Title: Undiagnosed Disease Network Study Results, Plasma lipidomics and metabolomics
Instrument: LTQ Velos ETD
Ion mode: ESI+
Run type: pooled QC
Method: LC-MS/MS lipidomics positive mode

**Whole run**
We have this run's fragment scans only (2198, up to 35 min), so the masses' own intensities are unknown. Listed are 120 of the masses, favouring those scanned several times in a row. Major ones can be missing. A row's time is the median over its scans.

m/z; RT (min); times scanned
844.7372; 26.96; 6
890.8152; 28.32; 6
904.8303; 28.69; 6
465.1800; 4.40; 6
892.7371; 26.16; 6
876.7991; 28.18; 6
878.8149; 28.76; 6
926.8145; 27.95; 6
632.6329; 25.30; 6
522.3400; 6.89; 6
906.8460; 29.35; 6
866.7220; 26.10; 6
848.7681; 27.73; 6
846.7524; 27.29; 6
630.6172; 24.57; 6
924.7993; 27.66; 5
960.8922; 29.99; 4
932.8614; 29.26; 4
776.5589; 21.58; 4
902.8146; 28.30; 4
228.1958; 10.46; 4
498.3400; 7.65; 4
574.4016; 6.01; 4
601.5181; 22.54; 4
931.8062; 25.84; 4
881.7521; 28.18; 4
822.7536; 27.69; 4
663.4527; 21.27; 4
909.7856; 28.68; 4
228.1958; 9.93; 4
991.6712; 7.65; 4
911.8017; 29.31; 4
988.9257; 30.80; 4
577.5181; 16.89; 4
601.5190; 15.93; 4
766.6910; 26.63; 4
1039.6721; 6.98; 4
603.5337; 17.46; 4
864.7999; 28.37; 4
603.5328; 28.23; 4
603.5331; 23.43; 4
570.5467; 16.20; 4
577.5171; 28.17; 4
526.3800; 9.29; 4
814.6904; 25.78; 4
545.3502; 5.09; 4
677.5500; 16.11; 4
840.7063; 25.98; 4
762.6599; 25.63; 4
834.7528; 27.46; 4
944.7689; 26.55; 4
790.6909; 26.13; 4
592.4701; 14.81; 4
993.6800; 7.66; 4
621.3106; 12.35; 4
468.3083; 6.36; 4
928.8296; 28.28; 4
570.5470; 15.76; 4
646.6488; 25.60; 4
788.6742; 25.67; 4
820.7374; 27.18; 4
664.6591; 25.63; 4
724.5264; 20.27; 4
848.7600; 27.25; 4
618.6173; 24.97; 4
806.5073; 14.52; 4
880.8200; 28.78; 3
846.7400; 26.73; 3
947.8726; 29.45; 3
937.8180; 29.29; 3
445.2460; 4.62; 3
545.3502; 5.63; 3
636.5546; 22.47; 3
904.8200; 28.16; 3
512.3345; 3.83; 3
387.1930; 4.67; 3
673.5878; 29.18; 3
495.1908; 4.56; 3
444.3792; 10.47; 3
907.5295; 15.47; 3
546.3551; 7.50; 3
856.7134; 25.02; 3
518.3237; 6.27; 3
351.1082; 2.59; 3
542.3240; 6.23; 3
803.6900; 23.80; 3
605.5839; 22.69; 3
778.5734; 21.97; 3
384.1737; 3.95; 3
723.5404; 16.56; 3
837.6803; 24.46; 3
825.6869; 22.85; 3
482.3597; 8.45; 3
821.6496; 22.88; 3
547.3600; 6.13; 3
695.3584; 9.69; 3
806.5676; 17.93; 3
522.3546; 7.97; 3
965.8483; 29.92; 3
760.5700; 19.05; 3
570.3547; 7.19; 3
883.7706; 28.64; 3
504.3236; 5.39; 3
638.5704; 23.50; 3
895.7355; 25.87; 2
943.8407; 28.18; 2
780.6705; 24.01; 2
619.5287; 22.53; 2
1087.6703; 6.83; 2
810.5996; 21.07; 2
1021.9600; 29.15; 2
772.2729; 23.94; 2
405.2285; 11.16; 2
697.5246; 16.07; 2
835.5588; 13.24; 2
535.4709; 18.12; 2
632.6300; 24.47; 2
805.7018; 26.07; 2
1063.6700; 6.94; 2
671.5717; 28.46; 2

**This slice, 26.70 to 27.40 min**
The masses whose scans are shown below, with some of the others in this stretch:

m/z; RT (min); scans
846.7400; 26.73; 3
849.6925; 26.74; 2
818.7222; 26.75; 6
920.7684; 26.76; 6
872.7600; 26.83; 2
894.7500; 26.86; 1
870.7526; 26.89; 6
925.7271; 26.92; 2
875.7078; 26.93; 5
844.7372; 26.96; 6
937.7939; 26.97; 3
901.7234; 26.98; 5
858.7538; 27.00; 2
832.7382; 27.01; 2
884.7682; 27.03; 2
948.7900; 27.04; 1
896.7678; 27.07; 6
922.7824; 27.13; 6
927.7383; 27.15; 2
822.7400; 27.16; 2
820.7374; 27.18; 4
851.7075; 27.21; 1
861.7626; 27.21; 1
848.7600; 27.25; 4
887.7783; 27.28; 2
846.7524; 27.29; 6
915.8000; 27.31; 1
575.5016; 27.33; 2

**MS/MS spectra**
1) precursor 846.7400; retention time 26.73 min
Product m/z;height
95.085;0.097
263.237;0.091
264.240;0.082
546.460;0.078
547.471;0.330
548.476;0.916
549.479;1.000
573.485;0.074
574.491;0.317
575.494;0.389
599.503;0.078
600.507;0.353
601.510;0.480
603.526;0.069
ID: The ion is C53H98NO6+. What was isolated is the M+2 isotope of that ion.

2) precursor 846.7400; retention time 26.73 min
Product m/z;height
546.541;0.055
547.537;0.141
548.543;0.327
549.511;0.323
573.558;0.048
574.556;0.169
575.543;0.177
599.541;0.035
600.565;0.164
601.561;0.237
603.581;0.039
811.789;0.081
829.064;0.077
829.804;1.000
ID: Tentative composition C53H98NO6+. What was isolated is the M+2 isotope of that ion.

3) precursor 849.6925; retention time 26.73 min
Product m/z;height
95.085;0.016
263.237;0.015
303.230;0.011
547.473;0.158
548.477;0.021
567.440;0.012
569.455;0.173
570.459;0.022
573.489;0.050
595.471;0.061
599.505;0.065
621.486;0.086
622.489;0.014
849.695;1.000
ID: Tentative composition C53H94NaO6+.
Peak assignments: 849.695 precursor; 621.486 C39H66NaO4+; 599.505 C39H67O4+; 573.489 C37H65O4+; 547.473 C35H63O4+; 303.230 C18H32NaO2+; 263.237 C18H31O+; 95.085 C7H11+

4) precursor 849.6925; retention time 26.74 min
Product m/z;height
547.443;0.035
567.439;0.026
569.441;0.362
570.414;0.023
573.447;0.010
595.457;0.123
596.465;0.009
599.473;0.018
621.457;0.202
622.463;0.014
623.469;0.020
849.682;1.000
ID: The ion is C53H94NaO6+. This scan alone may not settle the call.

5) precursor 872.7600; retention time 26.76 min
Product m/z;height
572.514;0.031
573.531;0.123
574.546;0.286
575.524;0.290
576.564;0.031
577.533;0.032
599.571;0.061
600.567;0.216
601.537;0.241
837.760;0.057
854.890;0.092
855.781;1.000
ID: Tentative composition C55H100NO6+. What was isolated is the M+2 isotope of that ion. Estimated probability 0.79.

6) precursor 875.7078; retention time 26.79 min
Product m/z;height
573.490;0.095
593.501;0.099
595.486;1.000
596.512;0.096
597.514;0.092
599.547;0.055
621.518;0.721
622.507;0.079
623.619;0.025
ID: Tentative composition C55H96NaO6+. This scan alone may not settle the call.

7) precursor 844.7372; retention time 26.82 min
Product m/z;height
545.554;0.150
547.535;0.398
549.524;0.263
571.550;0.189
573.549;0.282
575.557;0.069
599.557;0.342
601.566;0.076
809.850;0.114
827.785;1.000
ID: The ion is C53H98NO6+. This scan alone may not settle the call.

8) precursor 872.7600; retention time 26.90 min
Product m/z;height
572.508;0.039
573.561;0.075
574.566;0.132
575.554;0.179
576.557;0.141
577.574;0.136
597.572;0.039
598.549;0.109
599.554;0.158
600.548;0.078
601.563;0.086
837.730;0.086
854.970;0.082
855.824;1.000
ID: The ion is C55H100NO6+. What was isolated is the M+2 isotope of that ion.

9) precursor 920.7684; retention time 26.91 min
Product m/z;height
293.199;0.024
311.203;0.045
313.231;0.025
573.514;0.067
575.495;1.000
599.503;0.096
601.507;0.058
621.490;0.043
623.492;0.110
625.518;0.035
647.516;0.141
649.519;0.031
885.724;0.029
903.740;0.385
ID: The ion is C59H102NO6+.

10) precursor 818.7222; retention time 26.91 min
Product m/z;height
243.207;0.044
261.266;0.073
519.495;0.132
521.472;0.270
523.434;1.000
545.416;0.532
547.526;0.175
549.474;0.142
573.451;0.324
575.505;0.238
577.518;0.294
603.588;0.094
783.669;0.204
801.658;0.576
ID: Tentative composition C51H96NO6+.

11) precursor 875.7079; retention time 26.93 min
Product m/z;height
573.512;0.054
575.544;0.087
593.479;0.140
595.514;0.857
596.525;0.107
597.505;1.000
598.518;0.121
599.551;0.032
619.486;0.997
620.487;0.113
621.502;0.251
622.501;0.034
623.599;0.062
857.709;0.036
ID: The ion is C55H96NaO6+. This scan alone may not settle the call.

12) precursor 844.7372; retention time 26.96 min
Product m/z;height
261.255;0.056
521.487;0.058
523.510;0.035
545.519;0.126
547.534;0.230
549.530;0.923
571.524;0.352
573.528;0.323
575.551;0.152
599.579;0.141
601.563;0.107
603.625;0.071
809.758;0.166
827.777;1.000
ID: Tentative composition C53H98NO6+.

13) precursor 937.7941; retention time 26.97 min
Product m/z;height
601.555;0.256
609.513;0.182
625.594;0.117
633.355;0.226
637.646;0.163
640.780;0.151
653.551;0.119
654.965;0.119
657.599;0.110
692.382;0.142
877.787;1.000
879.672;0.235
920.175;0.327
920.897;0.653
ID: Tentative composition C59H105N2O6+. Another ion of the same compound would help confirm this.

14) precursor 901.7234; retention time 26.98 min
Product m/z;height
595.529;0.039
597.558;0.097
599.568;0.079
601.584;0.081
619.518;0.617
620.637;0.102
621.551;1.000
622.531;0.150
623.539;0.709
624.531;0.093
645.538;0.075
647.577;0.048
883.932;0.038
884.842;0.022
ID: Tentative composition C57H98NaO6+. This scan alone may not settle the call.

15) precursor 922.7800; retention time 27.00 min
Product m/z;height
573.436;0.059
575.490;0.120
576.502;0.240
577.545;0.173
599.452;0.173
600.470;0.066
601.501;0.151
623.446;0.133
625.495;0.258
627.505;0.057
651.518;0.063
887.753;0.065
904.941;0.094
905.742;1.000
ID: The ion is C59H104NO6+. This scan alone may not settle the call.

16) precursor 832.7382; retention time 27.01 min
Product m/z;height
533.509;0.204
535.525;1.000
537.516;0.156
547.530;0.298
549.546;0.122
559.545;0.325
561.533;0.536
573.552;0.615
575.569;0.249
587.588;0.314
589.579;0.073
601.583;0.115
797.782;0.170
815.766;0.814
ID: Tentative composition C52H98NO6+.

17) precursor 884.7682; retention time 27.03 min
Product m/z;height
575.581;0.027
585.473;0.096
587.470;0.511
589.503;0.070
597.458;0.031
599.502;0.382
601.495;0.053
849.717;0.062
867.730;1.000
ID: Tentative composition C56H102NO6+.

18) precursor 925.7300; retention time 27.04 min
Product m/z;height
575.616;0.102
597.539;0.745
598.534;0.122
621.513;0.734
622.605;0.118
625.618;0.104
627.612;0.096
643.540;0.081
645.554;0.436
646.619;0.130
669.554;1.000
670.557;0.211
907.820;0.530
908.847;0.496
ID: Tentative composition C61H97O6+. This scan alone may not settle the call.

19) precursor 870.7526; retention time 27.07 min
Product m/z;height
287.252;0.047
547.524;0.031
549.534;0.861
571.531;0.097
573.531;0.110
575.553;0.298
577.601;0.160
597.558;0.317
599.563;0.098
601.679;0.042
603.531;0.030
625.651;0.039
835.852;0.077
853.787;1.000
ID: Tentative composition C55H100NO6+.

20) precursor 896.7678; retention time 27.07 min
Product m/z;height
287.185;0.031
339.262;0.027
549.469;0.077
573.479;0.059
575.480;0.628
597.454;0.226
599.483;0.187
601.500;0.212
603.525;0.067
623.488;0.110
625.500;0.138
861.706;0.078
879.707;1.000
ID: The ion is C57H102NO6+. This scan alone may not settle the call. Much of the strong signal is not assigned to this ion.

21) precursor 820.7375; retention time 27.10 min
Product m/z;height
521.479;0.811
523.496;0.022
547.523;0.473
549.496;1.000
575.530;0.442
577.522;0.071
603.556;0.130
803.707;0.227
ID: Tentative composition C51H98NO6+.

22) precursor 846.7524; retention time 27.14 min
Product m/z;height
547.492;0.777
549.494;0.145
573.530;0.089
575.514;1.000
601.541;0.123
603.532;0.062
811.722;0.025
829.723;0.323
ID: Tentative composition C53H100NO6+. Estimated probability 0.79.
Peak assignments: 603.532 C39H71O4+; 601.541 C36H73O6+; 547.492 C32H67O6+

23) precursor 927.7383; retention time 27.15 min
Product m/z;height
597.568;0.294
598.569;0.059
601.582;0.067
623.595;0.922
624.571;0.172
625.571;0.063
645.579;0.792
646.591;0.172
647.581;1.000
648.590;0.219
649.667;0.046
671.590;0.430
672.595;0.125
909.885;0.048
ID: The ion is C59H100NaO6+. This scan alone may not settle the call.

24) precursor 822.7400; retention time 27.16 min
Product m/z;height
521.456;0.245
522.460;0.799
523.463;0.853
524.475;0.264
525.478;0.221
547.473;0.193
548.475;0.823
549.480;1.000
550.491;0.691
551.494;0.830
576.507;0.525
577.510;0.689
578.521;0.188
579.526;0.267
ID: Unknown.

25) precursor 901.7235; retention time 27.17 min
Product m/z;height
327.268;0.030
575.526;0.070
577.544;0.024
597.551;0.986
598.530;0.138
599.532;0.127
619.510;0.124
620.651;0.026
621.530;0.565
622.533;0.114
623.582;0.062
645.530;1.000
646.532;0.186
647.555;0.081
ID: The ion is C57H98NaO6+. This scan alone may not settle the call.

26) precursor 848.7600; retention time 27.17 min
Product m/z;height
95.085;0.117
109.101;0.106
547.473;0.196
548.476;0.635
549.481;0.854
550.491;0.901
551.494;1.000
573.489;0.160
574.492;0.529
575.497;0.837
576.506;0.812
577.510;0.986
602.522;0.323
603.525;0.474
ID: The ion is C53H100NO6+. What was isolated is the M+2 isotope of that ion.

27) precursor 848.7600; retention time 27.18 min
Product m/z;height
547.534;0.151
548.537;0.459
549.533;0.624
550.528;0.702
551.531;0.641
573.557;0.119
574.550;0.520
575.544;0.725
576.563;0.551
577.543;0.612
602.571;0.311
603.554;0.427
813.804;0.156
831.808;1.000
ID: The ion is C53H100NO6+. What was isolated is the M+2 isotope of that ion.

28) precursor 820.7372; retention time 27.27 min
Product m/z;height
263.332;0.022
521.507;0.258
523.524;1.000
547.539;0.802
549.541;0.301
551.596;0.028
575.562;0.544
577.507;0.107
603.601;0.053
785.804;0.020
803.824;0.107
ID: The ion is C51H98NO6+. This scan alone may not settle the call. Much of the strong signal is not assigned to this ion.

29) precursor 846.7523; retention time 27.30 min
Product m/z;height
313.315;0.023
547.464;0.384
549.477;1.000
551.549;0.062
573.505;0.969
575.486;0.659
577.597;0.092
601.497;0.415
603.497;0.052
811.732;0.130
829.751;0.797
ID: The ion is C53H100NO6+. This scan alone may not settle the call.

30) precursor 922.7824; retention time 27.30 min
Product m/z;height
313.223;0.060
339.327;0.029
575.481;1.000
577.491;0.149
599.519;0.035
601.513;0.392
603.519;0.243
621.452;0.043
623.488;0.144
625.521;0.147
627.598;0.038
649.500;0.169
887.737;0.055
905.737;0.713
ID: C59H104NO6+; most likely C59H100O6 as [M+NH4]+. No structure assigned.

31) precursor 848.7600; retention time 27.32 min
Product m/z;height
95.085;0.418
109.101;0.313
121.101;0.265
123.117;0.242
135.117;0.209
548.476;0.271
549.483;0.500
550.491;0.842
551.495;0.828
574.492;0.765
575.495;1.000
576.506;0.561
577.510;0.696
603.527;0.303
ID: The ion is C53H100NO6+. What was isolated is the M+2 isotope of that ion.

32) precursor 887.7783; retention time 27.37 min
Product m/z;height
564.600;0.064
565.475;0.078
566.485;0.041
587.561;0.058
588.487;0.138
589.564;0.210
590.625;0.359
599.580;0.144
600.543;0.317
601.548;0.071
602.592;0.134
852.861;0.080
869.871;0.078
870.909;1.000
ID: Tentative composition C55H103N2O6+. Another ion of the same compound would help confirm this.

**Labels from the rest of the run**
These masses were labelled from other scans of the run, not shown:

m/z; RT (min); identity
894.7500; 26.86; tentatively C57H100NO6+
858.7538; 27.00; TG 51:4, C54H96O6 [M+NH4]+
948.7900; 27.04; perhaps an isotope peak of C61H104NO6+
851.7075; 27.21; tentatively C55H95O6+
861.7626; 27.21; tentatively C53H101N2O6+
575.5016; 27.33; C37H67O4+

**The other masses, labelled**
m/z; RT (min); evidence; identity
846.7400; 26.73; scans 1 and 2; perhaps an isotope peak of C53H98NO6+
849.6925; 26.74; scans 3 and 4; tentatively C53H94NaO6+
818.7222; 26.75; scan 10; tentatively C51H96NO6+
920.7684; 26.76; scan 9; probably C59H102NO6+
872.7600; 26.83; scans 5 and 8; perhaps an isotope peak of C55H100NO6+
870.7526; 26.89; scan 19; tentatively C55H100NO6+
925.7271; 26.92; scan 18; tentatively C61H97O6+
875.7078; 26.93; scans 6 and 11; tentatively C55H96NaO6+
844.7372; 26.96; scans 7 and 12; probably C53H98NO6+
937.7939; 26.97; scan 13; tentatively C59H105N2O6+
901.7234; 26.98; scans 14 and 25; tentatively C57H98NaO6+
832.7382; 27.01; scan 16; tentatively C52H98NO6+
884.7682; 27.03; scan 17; tentatively C56H102NO6+
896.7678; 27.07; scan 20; probably C57H102NO6+ (the spectrum may be mixed)
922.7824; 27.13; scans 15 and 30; probably C59H100O6 [M+NH4]+
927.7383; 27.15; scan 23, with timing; probably [M+Na]+ of the molecule that gives 922.7824 (C59H100O6)
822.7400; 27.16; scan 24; no label
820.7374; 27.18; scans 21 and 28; tentatively C51H98NO6+
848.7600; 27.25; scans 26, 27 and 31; perhaps an isotope peak of C53H100NO6+
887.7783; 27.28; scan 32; tentatively C55H103N2O6+
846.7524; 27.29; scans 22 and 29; tentatively C53H100NO6+
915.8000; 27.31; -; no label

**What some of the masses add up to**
- At 27.13 min, 2 masses probably come from one molecule, C59H100O6: 922.7824 [M+NH4]+ and 927.7383 [M+Na]+.